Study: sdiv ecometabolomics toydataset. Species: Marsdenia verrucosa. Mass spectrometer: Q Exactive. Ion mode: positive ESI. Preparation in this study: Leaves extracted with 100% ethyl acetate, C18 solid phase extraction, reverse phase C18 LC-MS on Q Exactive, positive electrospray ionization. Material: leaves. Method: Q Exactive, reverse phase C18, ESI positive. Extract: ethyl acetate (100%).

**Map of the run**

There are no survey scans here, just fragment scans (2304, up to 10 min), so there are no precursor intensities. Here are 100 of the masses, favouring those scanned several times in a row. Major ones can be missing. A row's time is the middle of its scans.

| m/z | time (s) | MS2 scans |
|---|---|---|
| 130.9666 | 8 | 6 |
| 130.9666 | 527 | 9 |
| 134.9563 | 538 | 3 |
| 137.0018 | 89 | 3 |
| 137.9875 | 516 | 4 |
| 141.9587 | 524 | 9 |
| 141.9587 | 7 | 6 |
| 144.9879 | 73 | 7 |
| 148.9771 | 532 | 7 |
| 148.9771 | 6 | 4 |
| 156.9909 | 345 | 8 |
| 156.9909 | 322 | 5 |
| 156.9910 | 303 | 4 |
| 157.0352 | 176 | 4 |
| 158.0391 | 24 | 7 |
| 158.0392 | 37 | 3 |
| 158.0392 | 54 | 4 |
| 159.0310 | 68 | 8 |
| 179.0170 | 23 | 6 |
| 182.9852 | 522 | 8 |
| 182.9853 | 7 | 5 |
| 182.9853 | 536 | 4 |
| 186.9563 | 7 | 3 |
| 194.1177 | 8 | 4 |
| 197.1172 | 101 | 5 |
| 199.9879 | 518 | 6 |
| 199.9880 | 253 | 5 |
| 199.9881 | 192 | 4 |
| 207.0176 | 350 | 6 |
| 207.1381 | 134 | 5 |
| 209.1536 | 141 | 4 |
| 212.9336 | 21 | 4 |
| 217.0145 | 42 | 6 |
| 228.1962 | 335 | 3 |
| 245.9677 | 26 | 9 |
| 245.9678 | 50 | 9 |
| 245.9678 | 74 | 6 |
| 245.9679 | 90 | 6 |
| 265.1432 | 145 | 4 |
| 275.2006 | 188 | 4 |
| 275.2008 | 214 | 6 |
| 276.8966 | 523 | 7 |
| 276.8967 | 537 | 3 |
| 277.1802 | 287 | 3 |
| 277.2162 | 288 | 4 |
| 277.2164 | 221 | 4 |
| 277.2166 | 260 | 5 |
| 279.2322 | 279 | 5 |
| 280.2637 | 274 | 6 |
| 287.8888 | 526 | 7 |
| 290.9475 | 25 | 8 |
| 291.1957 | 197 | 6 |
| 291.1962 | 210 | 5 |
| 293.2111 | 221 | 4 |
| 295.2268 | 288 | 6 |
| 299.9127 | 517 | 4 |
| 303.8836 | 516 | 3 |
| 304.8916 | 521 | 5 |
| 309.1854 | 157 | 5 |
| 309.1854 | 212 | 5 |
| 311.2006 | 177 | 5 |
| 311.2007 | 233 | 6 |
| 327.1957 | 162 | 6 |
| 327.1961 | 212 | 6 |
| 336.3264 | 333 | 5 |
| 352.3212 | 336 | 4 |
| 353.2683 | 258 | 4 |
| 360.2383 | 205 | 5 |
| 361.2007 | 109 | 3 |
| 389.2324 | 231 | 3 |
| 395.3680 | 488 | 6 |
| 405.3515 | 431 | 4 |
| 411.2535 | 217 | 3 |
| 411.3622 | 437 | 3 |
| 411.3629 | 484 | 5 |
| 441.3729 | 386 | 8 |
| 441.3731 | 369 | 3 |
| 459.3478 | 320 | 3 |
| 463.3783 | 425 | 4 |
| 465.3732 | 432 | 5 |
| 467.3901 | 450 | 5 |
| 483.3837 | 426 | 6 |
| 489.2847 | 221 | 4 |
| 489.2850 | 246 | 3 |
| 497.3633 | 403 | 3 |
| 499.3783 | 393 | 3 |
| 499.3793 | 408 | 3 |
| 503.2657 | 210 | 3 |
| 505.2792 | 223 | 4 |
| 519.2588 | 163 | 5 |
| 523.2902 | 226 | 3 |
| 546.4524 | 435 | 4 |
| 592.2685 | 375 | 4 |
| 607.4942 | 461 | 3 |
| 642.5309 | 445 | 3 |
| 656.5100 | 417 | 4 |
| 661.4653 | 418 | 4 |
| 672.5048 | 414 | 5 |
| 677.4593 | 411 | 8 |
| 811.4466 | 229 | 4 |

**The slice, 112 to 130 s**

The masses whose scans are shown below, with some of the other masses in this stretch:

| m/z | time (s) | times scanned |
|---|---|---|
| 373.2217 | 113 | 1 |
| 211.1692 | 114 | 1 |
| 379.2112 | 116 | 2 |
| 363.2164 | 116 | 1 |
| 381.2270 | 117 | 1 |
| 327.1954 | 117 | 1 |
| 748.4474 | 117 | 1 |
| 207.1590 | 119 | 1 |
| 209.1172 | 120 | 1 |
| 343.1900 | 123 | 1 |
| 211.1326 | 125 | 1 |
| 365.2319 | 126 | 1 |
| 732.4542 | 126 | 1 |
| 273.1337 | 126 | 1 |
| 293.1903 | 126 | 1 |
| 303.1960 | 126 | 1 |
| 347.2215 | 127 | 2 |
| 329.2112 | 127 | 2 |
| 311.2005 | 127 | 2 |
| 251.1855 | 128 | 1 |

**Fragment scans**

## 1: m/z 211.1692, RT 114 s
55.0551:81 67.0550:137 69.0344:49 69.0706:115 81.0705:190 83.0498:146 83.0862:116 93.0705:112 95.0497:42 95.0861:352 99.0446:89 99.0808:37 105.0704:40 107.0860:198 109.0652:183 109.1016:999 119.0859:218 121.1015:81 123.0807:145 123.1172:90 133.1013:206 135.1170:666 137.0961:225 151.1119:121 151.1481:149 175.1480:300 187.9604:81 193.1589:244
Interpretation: Composition C13H23O2+; not identified further. Estimated probability 1.00.
Annotated peaks:
  55.0551: C4H7+ loss of C9H16O2
  67.0550: C5H7+ loss of C8H16O2
  69.0344: C4H5O+ loss of C9H18O
  69.0706: C5H9+ loss of C8H14O2
  81.0705: C6H9+ loss of C7H14O2
  83.0498: C5H7O+ loss of C8H16O
  83.0862: C6H11+ loss of C7H12O2
  93.0705: C7H9+ loss of C6H14O2
  95.0497: C6H7O+ loss of C7H16O
  95.0861: C7H11+ loss of C6H12O2
  99.0446: C5H7O2+ loss of C8H16
  107.0860: C8H11+ loss of C5H12O2
  109.0652: C7H9O+ loss of C6H14O
  109.1016: C8H13+ loss of C5H10O2
  123.0807: C8H11O+ loss of C5H12O
  123.1172: C9H15+ loss of C4H8O2
  135.1170: C10H15+ loss of C3H8O2
  137.0961: C9H13O+ loss of C4H10O
  151.1119: C10H15O+ loss of C3H8O
  151.1481: C11H19+ loss of C2H4O2
  175.1480: C13H19+ loss of 2 H2O
  193.1589: C13H21O+ loss of H2O

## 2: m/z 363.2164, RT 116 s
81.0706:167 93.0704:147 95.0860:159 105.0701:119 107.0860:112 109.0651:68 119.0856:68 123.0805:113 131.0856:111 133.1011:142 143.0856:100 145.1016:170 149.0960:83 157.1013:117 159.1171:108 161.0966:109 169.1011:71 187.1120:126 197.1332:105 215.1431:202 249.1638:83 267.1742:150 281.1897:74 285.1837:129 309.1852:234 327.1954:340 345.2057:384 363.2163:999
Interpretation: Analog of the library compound (CC12CC(O)C(O)CC1CCC1=C2CC(=O)C2(C)CC(=O)CC12); mass difference +44.0262, +C2H4O. (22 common, 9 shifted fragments) That gives C21H30O5 ([M+H]+). The formula is firmer than the structure.
Annotated peaks:
  81.0706: C6H9+
  93.0704: C7H9+
  95.0860: C7H11+
  105.0701: C8H9+
  107.0860: C8H11+
  109.0651: C7H9O+
  119.0856: C9H11+
  123.0805: C8H11O+
  131.0856: C10H11+
  143.0856: C11H11+
  145.1016: C11H13+
  149.0960: C10H13O+
  157.1013: C12H13+
  159.1171: C12H15+
  161.0966: C11H13O+
  169.1011: C13H13+ loss of C8H18O5
  187.1120: C13H15O+ loss of C8H16O4
  197.1332: C15H17+ loss of C6H14O5
  215.1431: C15H19O+ loss of C6H12O4
  267.1742: C19H23O+
  309.1852: C21H25O2+ loss of 3 H2O
  327.1954: C21H27O3+ loss of 2 H2O
  345.2057: C21H29O4+ loss of H2O
  363.2163: precursor

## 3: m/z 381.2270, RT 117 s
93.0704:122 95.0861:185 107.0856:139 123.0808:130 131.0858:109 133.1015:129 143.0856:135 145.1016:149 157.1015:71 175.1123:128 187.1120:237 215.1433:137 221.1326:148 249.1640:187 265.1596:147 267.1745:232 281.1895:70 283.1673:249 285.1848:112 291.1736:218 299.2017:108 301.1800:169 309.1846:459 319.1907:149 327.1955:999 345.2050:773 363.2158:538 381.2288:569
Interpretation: Composition C21H33O6+; not identified further. Estimated probability 1.00. Class: Steroids and steroid derivatives.
Annotated peaks:
  93.0704: C7H9+
  95.0861: C7H11+
  107.0856: C8H11+
  123.0808: C8H11O+
  131.0858: C10H11+
  143.0856: C11H11+
  145.1016: C11H13+
  157.1015: C12H13+
  175.1123: C12H15O+
  187.1120: C13H15O+ loss of C8H18O5
  215.1433: C15H19O+ loss of C6H14O5
  249.1640: C19H21+
  265.1596: C19H21O+
  267.1745: C19H23O+
  285.1848: C19H25O2+
  299.2017: C20H27O2+
  301.1800: C19H25O3+
  309.1846: C21H25O2+
  319.1907: C19H27O4+ loss of C2H6O2
  327.1955: C21H27O3+ loss of 3 H2O
  381.2288: precursor

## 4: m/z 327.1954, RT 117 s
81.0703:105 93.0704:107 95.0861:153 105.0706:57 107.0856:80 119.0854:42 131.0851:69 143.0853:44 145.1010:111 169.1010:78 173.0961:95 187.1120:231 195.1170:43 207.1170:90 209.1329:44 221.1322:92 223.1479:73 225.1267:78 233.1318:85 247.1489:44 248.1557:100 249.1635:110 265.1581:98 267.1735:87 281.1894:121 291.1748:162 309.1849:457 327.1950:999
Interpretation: Elutes with scan 2, and together they fit one molecule, C21H30O5, as [M+H]+ there and [M+H-2H2O]+ here. That would make the ion C21H27O3+.
Annotated peaks:
  81.0703: C6H9+
  93.0704: C7H9+
  95.0861: C7H11+
  105.0706: C8H9+
  107.0856: C8H11+
  119.0854: C9H11+
  131.0851: C10H11+ loss of C11H16O3
  143.0853: C11H11+ loss of C10H16O3
  145.1010: C11H13+ loss of C10H14O3
  169.1010: C13H13+ loss of C8H14O3
  173.0961: C12H13O+ loss of C9H14O2
  187.1120: C13H15O+ loss of C8H12O2
  195.1170: C15H15+ loss of C6H12O3
  207.1170: C16H15+ loss of C5H12O3
  209.1329: C16H17+ loss of C5H10O3
  223.1479: C17H19+ loss of C4H8O3
  247.1489: C19H19+
  248.1557: C19H20+•
  291.1748: C21H23O+ loss of 2 H2O
  309.1849: C21H25O2+ loss of H2O
  327.1950: precursor

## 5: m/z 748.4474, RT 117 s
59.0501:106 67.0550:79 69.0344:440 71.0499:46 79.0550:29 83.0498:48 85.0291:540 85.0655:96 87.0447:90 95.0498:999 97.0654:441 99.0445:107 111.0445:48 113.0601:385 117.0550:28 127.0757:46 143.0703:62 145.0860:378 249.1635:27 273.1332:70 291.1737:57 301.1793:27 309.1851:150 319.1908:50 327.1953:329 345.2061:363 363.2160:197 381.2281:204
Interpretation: Ion formula probably C37H66NO14+. Estimated probability 0.80.
Annotated peaks:
  59.0501: C3H7O+
  67.0550: C5H7+
  69.0344: C4H5O+
  71.0499: C4H7O+
  83.0498: C5H7O+
  85.0291: C4H5O2+
  85.0655: C5H9O+
  87.0447: C4H7O2+
  95.0498: C6H7O+
  97.0654: C6H9O+
  99.0445: C5H7O2+
  111.0445: C6H7O2+
  113.0601: C6H9O2+
  127.0757: C7H11O2+
  143.0703: C7H11O3+
  145.0860: C7H13O3+
  273.1332: C13H21O6+
  309.1851: C21H25O2+
  319.1908: C19H27O4+
  327.1953: C21H27O3+
  345.2061: C21H29O4+
  381.2281: C21H33O6+

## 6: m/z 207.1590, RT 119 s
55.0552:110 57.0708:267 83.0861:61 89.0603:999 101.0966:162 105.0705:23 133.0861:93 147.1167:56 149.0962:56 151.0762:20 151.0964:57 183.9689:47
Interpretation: Likely Triethylene glycol monobutyl ether, CCCCOCCOCCOCCO (C10H22O4, [M+H]+). Estimated probability 0.90.
Possible structures for C10H22O4 [M+H]+ (probability):
  Triethylene glycol monobutyl ether, CCCCOCCOCCOCCO (90%)
  something else (10%)
Annotated peaks:
  55.0552: C4H7+
  57.0708: C4H9+ from *CCCC
  83.0861: C6H11+
  89.0603: C4H9O2+ from *CCOCCO
  101.0966: C6H13O+ from *CCOCCCC
  151.0964: C6H15O4+ from *OCCOCCOCCO

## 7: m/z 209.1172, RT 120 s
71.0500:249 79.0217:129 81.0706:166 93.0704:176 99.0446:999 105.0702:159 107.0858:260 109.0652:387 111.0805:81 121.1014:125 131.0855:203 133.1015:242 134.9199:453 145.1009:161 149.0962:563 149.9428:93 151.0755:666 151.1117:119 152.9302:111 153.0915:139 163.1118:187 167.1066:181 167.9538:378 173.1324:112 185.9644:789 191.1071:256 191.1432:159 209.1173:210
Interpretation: Composition C12H17O3+; not identified further. Estimated probability 1.00.
Annotated peaks:
  71.0500: C4H7O+ loss of C8H10O2
  81.0706: C6H9+ loss of C6H8O3
  93.0704: C7H9+ loss of C5H8O3
  99.0446: C5H7O2+ loss of C7H10O
  105.0702: C8H9+ loss of C4H8O3
  107.0858: C8H11+ loss of C4H6O3
  109.0652: C7H9O+ loss of C5H8O2
  111.0805: C7H11O+ loss of C5H6O2
  131.0855: C10H11+ loss of C2H6O3
  145.1009: C11H13+ loss of CH2O2 + H2O
  149.0962: C10H13O+ loss of C2H4O2
  151.0755: C9H11O2+ loss of C3H6O
  151.1117: C10H15O+ loss of C2H2O2
  153.0915: C9H13O2+ loss of C3H4O
  163.1118: C11H15O+ loss of CH2O2
  167.1066: C10H15O2+ loss of C2H2O
  191.1071: C12H15O2+ loss of H2O
  209.1173: precursor

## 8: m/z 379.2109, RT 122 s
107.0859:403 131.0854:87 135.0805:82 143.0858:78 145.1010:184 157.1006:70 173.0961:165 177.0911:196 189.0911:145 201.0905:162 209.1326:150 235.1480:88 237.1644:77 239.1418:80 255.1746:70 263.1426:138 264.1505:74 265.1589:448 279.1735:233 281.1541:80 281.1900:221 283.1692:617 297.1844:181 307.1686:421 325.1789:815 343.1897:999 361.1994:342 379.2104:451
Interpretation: Composition C21H31O6+; not identified further.

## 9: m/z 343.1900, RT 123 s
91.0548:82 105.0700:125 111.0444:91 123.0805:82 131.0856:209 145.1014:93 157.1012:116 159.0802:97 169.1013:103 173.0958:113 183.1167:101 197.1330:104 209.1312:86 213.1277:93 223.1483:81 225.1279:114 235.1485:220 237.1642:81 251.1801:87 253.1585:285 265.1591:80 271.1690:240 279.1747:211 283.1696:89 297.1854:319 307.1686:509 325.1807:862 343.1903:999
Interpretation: Composition C21H27O4+; not identified further. Possibly formed in the source. Estimated probability 1.00.
Annotated peaks:
  91.0548: C7H7+
  105.0700: C8H9+
  111.0444: C6H7O2+
  123.0805: C8H11O+
  131.0856: C10H11+
  145.1014: C11H13+ loss of C10H14O4
  157.1012: C12H13+ loss of C9H14O4
  159.0802: C11H11O+ loss of C10H16O3
  169.1013: C13H13+ loss of C8H14O4
  173.0958: C12H13O+ loss of C9H14O3
  183.1167: C14H15+ loss of C7H12O4
  197.1330: C15H17+ loss of C6H10O4
  213.1277: C15H17O+ loss of C6H10O3
  223.1483: C17H19+ loss of C4H8O4
  225.1279: C16H17O+ loss of C5H10O3
  235.1485: C18H19+ loss of C3H8O4
  237.1642: C18H21+ loss of C3H6O4
  251.1801: C19H23+ loss of C2H4O4
  253.1585: C18H21O+ loss of C3H6O3
  265.1591: C19H21O+ loss of C2H6O3
  271.1690: C18H23O2+ loss of C3H4O2
  279.1747: C20H23O+ loss of CH2O2 + H2O
  283.1696: C19H23O2+ loss of C2H4O2
  297.1854: C20H25O2+ loss of CH2O2
  325.1807: C21H25O3+ loss of H2O
  343.1903: precursor

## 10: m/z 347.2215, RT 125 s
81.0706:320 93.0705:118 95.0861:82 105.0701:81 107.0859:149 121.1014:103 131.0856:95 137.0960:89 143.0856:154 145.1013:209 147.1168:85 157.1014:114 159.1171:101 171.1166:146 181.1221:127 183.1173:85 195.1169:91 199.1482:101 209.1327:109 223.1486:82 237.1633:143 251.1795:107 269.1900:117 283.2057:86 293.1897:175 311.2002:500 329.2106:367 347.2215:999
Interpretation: Composition C21H31O4+; not identified further. Estimated probability 1.00.
Annotated peaks:
  81.0706: C6H9+
  93.0705: C7H9+
  95.0861: C7H11+
  105.0701: C8H9+
  107.0859: C8H11+
  131.0856: C10H11+
  137.0960: C9H13O+
  143.0856: C11H11+
  145.1013: C11H13+
  147.1168: C11H15+
  157.1014: C12H13+ loss of C9H18O4
  159.1171: C12H15+ loss of C9H16O4
  171.1166: C13H15+ loss of C8H16O4
  181.1221: C11H17O2+ loss of C10H14O2
  183.1173: C14H15+ loss of C7H16O4
  199.1482: C15H19+ loss of C6H12O4
  251.1795: C19H23+
  269.1900: C19H25O+ loss of C2H6O3
  283.2057: C20H27O+ loss of CH2O2 + H2O
  293.1897: C21H25O+ loss of 3 H2O
  311.2002: C21H27O2+ loss of 2 H2O
  347.2215: precursor

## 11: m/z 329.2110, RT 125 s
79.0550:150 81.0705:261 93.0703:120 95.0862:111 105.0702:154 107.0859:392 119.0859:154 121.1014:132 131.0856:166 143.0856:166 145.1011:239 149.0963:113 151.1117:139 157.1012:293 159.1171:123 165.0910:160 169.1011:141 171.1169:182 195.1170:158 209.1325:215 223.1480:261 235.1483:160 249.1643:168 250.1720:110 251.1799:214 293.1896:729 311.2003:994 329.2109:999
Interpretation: Composition C21H29O3+; not identified further. Estimated probability 1.00.
Annotated peaks:
  79.0550: C6H7+
  81.0705: C6H9+
  93.0703: C7H9+
  95.0862: C7H11+
  105.0702: C8H9+
  107.0859: C8H11+
  119.0859: C9H11+
  131.0856: C10H11+ loss of C11H18O3
  143.0856: C11H11+ loss of C10H18O3
  145.1011: C11H13+ loss of C10H16O3
  149.0963: C10H13O+ loss of C11H16O2
  151.1117: C10H15O+ loss of C11H14O2
  157.1012: C12H13+ loss of C9H16O3
  159.1171: C12H15+ loss of C9H14O3
  165.0910: C10H13O2+ loss of C11H16O
  169.1011: C13H13+ loss of C8H16O3
  171.1169: C13H15+ loss of C8H14O3
  195.1170: C15H15+ loss of C6H14O3
  209.1325: C16H17+ loss of C5H12O3
  223.1480: C17H19+ loss of C4H10O3
  235.1483: C18H19+
  249.1643: C19H21+
  250.1720: C19H22+•
  251.1799: C19H23+ loss of C2H6O3
  311.2003: C21H27O2+ loss of H2O
  329.2109: precursor

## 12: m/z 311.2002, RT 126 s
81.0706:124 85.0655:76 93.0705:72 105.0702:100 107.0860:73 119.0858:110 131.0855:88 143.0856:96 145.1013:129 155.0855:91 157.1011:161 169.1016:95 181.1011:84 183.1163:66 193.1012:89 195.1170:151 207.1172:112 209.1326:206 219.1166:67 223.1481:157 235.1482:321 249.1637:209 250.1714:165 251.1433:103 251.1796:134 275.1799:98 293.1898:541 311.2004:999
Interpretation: Composition C21H27O2+; not identified further. Estimated probability 1.00.
Annotated peaks:
  81.0706: C6H9+
  85.0655: C5H9O+
  93.0705: C7H9+
  105.0702: C8H9+
  107.0860: C8H11+
  119.0858: C9H11+ loss of C12H16O2
  131.0855: C10H11+ loss of C11H16O2
  143.0856: C11H11+ loss of C10H16O2
  145.1013: C11H13+ loss of C10H14O2
  155.0855: C12H11+ loss of C9H16O2
  157.1011: C12H13+ loss of C9H14O2
  169.1016: C13H13+ loss of C8H14O2
  181.1011: C14H13+ loss of C7H14O2
  193.1012: C15H13+ loss of C6H14O2
  195.1170: C15H15+ loss of C6H12O2
  207.1172: C16H15+ loss of C5H12O2
  209.1326: C16H17+ loss of C5H10O2
  223.1481: C17H19+ loss of C4H8O2
  235.1482: C18H19+ loss of C3H8O2
  249.1637: C19H21+ loss of C2H6O2
  250.1714: C19H22+•
  251.1433: C18H19O+ loss of C3H8O
  251.1796: C19H23+ loss of C2H4O2
  275.1799: C21H23+ loss of 2 H2O
  293.1898: C21H25O+ loss of H2O
  311.2004: precursor

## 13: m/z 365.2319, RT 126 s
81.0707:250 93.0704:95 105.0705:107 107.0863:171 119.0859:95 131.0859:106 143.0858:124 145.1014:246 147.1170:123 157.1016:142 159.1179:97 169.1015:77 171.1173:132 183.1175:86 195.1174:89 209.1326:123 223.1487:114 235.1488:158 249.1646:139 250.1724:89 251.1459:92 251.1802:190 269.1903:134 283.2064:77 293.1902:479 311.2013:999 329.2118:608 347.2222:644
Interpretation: Likely formula C21H32O5 ([M+H]+, ion C21H33O5+). Estimated probability 0.81.
Possible structures for C21H32O5 [M+H]+ (probability):
  3a,11b,21-Trihydroxy-20-oxo-5b-pregnan-18-al, CC12CCC(O)CC1CCC1C2C(O)CC2(C=O)C(C(=O)CO)CCC12 (27%)
  Tetrahydrocortisone, CC12CCC(O)CC1CCC1C2C(=O)CC2(C)C1CCC2(O)C(=O)CO (16%)
  Tetrahydroaldosterone, CC12CCC(O)CC1CCC1C2C2CC3(C(O)O2)C(C(=O)CO)CCC13 (5%)
  something else (52%)
Annotated peaks:
  81.0707: C6H9+
  93.0704: C7H9+
  105.0705: C8H9+
  107.0863: C8H11+
  119.0859: C9H11+
  131.0859: C10H11+
  143.0858: C11H11+
  145.1014: C11H13+
  147.1170: C11H15+
  157.1016: C12H13+
  159.1179: C12H15+
  169.1015: C13H13+
  171.1173: C13H15+ loss of C8H18O5
  183.1175: C14H15+
  195.1174: C15H15+
  235.1488: C18H19+
  249.1646: C19H21+
  251.1802: C19H23+
  269.1903: C19H25O+
  283.2064: C20H27O+
  293.1902: C21H25O+
  311.2013: C21H27O2+ loss of 3 H2O
  329.2118: C21H29O3+ loss of 2 H2O
  347.2222: C21H31O4+ loss of H2O

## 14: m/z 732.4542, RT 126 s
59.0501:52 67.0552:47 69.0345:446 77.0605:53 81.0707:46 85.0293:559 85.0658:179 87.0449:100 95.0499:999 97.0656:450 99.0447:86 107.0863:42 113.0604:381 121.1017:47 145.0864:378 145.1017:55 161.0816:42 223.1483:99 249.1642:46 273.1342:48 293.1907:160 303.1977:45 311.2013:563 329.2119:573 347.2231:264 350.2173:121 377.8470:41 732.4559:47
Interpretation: Ion formula probably C37H66NO13+. Estimated probability 0.56.
Annotated peaks:
  59.0501: C3H7O+
  67.0552: C5H7+
  69.0345: C4H5O+
  77.0605: C3H9O2+
  81.0707: C6H9+
  85.0293: C4H5O2+
  85.0658: C5H9O+
  87.0449: C4H7O2+
  95.0499: C6H7O+
  97.0656: C6H9O+
  99.0447: C5H7O2+
  107.0863: C8H11+
  113.0604: C6H9O2+
  145.0864: C7H13O3+
  145.1017: C11H13+
  161.0816: C7H13O4+
  223.1483: C17H19+
  249.1642: C19H21+
  273.1342: C13H21O6+
  293.1907: C21H25O+
  303.1977: C19H27O3+
  311.2013: C21H27O2+
  329.2119: C21H29O3+
  347.2231: C21H31O4+
  350.2173: C16H32NO7+
  732.4559: precursor

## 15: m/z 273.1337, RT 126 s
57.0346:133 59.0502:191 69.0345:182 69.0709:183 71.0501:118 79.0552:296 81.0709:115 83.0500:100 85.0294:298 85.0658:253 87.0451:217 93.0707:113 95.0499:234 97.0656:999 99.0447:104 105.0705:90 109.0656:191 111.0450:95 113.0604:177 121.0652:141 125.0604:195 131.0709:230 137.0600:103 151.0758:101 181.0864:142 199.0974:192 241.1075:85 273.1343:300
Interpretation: Likely formula C13H20O6 ([M+H]+, ion C13H21O6+). Estimated probability 0.81.
Annotated peaks:
  57.0346: C3H5O+
  59.0502: C3H7O+
  69.0345: C4H5O+
  69.0709: C5H9+
  71.0501: C4H7O+
  79.0552: C6H7+ loss of C7H14O6
  81.0709: C6H9+ loss of C7H12O6
  83.0500: C5H7O+ loss of C8H14O5
  85.0294: C4H5O2+ loss of C9H16O4
  85.0658: C5H9O+ loss of C8H12O5
  87.0451: C4H7O2+ loss of C9H14O4
  93.0707: C7H9+ loss of C6H12O6
  95.0499: C6H7O+ loss of C7H14O5
  97.0656: C6H9O+ loss of C7H12O5
  99.0447: C5H7O2+ loss of C8H14O4
  105.0705: C8H9+ loss of C5H12O6
  109.0656: C7H9O+ loss of C6H12O5
  111.0450: C6H7O2+ loss of C7H14O4
  113.0604: C6H9O2+ loss of C7H12O4
  121.0652: C8H9O+ loss of C5H12O5
  125.0604: C7H9O2+ loss of C6H12O4
  131.0709: C6H11O3+ loss of C7H10O3
  137.0600: C8H9O2+ loss of C5H12O4
  151.0758: C9H11O2+ loss of C4H10O4
  181.0864: C10H13O3+ loss of C3H8O3
  199.0974: C10H15O4+ loss of C3H6O2
  241.1075: C12H17O5+ loss of CH4O
  273.1343: precursor

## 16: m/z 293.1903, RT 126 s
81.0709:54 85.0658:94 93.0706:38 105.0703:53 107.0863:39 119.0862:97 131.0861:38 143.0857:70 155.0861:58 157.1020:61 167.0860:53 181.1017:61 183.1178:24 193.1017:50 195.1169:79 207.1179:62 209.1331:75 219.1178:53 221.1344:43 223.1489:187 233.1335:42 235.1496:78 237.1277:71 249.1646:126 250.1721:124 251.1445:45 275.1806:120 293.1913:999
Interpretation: Composition C21H25O+; not identified further. Estimated probability 0.97.
Annotated peaks:
  81.0709: C6H9+
  85.0658: C5H9O+
  93.0706: C7H9+
  105.0703: C8H9+ loss of C13H16O
  107.0863: C8H11+ loss of C13H14O
  119.0862: C9H11+ loss of C12H14O
  131.0861: C10H11+ loss of C11H14O
  143.0857: C11H11+ loss of C10H14O
  155.0861: C12H11+ loss of C9H14O
  157.1020: C12H13+ loss of C9H12O
  167.0860: C13H11+ loss of C8H14O
  181.1017: C14H13+ loss of C7H12O
  183.1178: C14H15+ loss of C7H10O
  193.1017: C15H13+ loss of C6H12O
  195.1169: C15H15+ loss of C6H10O
  207.1179: C16H15+ loss of C5H10O
  209.1331: C16H17+ loss of C5H8O
  219.1178: C17H15+ loss of C4H10O
  223.1489: C17H19+ loss of C4H6O
  233.1335: C18H17+ loss of C3H8O
  235.1496: C18H19+ loss of C3H6O
  237.1277: C17H17O+ loss of C4H8
  249.1646: C19H21+ loss of C2H4O
  250.1721: C19H22+•
  251.1445: C18H19O+ loss of C3H6
  275.1806: C21H23+ loss of H2O
  293.1913: precursor

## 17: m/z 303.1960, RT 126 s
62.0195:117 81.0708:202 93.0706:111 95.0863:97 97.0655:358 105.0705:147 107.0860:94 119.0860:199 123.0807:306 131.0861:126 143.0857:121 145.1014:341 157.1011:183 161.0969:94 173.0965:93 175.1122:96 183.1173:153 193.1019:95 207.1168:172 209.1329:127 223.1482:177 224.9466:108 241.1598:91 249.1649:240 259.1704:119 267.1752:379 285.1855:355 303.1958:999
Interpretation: Likely formula C19H26O3 ([M+H]+, ion C19H27O3+). Estimated probability 0.73. Class: Steroids and steroid derivatives.
Possible structures for C19H26O3 [M+H]+ (probability):
  CC12CC(=O)C3C(CC=C4CC(O)CCC43C)C1CCC2=O (12%)
  CC12CCC3C(=CC=C4CC(O)CC(O)C43C)C1CCC2=O (6%)
  something else (82%)
Annotated peaks:
  81.0708: C6H9+
  93.0706: C7H9+
  95.0863: C7H11+
  97.0655: C6H9O+
  105.0705: C8H9+ loss of C11H18O3
  107.0860: C8H11+ loss of C11H16O3
  119.0860: C9H11+ loss of C10H16O3
  123.0807: C8H11O+ loss of C11H16O2
  131.0861: C10H11+ loss of C9H16O3
  143.0857: C11H11+ loss of C8H16O3
  145.1014: C11H13+ loss of C8H14O3
  157.1011: C12H13+ loss of C7H14O3
  161.0969: C11H13O+ loss of C8H14O2
  173.0965: C12H13O+ loss of C7H14O2
  175.1122: C12H15O+ loss of C7H12O2
  183.1173: C14H15+ loss of C5H12O3
  207.1168: C16H15+
  209.1329: C16H17+
  223.1482: C17H19+
  241.1598: C17H21O+ loss of C2H6O2
  249.1649: C19H21+ loss of 3 H2O
  259.1704: C17H23O2+ loss of C2H4O
  267.1752: C19H23O+ loss of 2 H2O
  285.1855: C19H25O2+ loss of H2O
  303.1958: precursor

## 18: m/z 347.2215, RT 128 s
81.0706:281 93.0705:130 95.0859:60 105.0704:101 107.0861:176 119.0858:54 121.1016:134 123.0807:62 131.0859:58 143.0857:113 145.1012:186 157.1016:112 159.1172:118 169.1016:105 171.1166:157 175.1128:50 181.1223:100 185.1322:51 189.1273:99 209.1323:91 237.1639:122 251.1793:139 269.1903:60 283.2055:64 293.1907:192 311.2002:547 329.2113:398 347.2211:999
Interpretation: Elutes with scan 13, and together they fit one molecule, C21H32O5, as [M+H]+ there and [M+H-H2O]+ here. That would make the ion C21H31O4+.
Annotated peaks:
  81.0706: C6H9+
  93.0705: C7H9+
  95.0859: C7H11+
  105.0704: C8H9+
  107.0861: C8H11+
  119.0858: C9H11+
  123.0807: C8H11O+
  131.0859: C10H11+
  143.0857: C11H11+
  145.1012: C11H13+
  157.1016: C12H13+ loss of C9H18O4
  159.1172: C12H15+ loss of C9H16O4
  169.1016: C13H13+ loss of C8H18O4
  171.1166: C13H15+ loss of C8H16O4
  175.1128: C12H15O+ loss of C9H16O3
  181.1223: C11H17O2+ loss of C10H14O2
  185.1322: C14H17+ loss of C7H14O4
  189.1273: C13H17O+ loss of C8H14O3
  237.1639: C18H21+
  251.1793: C19H23+
  269.1903: C19H25O+ loss of C2H6O3
  283.2055: C20H27O+ loss of CH2O2 + H2O
  293.1907: C21H25O+ loss of 3 H2O
  311.2002: C21H27O2+ loss of 2 H2O
  329.2113: C21H29O3+ loss of H2O
  347.2211: precursor

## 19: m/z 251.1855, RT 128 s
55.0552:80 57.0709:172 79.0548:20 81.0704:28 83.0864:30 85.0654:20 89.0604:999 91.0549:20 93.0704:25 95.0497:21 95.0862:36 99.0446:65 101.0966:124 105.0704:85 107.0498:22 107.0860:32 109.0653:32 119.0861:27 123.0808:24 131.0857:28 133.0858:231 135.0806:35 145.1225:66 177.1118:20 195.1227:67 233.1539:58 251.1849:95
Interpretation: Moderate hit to Tetraethyleneglycol monobutyl ether, CCCCOCCOCCOCCOCCO; C12H26O5 as [M+H]+. The formula is firmer than the structure.
Annotated peaks:
  55.0552: C4H7+
  57.0709: C4H9+ loss of C8H18O5
  83.0864: C6H11+
  89.0604: C4H9O2+ loss of C8H18O3
  101.0966: C6H13O+ loss of C6H14O4
  145.1225: C8H17O2+ loss of C4H10O3
  195.1227: C8H19O5+ loss of C4H8
  251.1849: precursor

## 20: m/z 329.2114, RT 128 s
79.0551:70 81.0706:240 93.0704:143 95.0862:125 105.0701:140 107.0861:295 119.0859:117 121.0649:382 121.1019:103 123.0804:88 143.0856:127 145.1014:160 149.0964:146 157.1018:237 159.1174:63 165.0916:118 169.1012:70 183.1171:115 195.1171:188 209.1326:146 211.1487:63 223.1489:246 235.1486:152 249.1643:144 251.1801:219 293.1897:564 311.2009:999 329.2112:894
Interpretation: Composition C21H29O3+; not identified further. Estimated probability 1.00.
Annotated peaks:
  79.0551: C6H7+
  81.0706: C6H9+
  93.0704: C7H9+
  95.0862: C7H11+
  105.0701: C8H9+
  107.0861: C8H11+
  119.0859: C9H11+
  121.0649: C8H9O+
  123.0804: C8H11O+
  143.0856: C11H11+ loss of C10H18O3
  145.1014: C11H13+ loss of C10H16O3
  149.0964: C10H13O+ loss of C11H16O2
  157.1018: C12H13+ loss of C9H16O3
  159.1174: C12H15+ loss of C9H14O3
  165.0916: C10H13O2+ loss of C11H16O
  169.1012: C13H13+ loss of C8H16O3
  183.1171: C14H15+ loss of C7H14O3
  195.1171: C15H15+ loss of C6H14O3
  209.1326: C16H17+ loss of C5H12O3
  211.1487: C16H19+ loss of C5H10O3
  223.1489: C17H19+ loss of C4H10O3
  235.1486: C18H19+
  249.1643: C19H21+
  251.1801: C19H23+ loss of C2H6O3
  293.1897: C21H25O+ loss of 2 H2O
  311.2009: C21H27O2+ loss of H2O
  329.2112: precursor

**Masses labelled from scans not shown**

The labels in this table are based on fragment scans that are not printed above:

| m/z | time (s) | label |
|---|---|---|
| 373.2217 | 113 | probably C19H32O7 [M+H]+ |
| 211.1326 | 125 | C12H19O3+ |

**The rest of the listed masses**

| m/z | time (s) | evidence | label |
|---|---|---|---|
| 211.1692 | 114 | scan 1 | C13H23O2+ |
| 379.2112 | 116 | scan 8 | probably C21H31O6+ |
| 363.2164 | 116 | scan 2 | probably C21H30O5 [M+H]+ |
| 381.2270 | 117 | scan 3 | C21H33O6+ |
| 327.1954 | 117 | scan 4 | C21H27O3+ |
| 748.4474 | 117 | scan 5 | tentatively C37H66NO14+ |
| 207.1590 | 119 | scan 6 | likely Triethylene glycol monobutyl ether, C10H22O4 [M+H]+, usually a lab contaminant |
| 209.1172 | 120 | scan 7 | C12H17O3+ |
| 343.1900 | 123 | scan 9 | C21H27O4+ |
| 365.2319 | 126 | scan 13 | probably C21H32O5 [M+H]+ |
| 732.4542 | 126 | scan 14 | tentatively C37H66NO13+ |
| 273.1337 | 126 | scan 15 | probably C13H20O6 [M+H]+ |
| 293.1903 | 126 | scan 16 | C21H25O+ |
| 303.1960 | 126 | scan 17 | probably C19H26O3 [M+H]+ |
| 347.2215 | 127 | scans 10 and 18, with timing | probably [M+H-H2O]+ of the molecule that gives 365.2319 (C21H32O5) |
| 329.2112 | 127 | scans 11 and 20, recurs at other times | C21H29O3+ (perhaps background, or a peak's tail) |
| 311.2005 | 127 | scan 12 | C21H27O2+ |
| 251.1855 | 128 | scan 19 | tentatively Tetraethyleneglycol monobutyl ether or an isomer, C12H26O5 [M+H]+, usually a lab contaminant |

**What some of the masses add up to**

- At 126 s, 2 masses probably come from one molecule, C21H32O5: 365.2319 [M+H]+ and 347.2215 [M+H-H2O]+.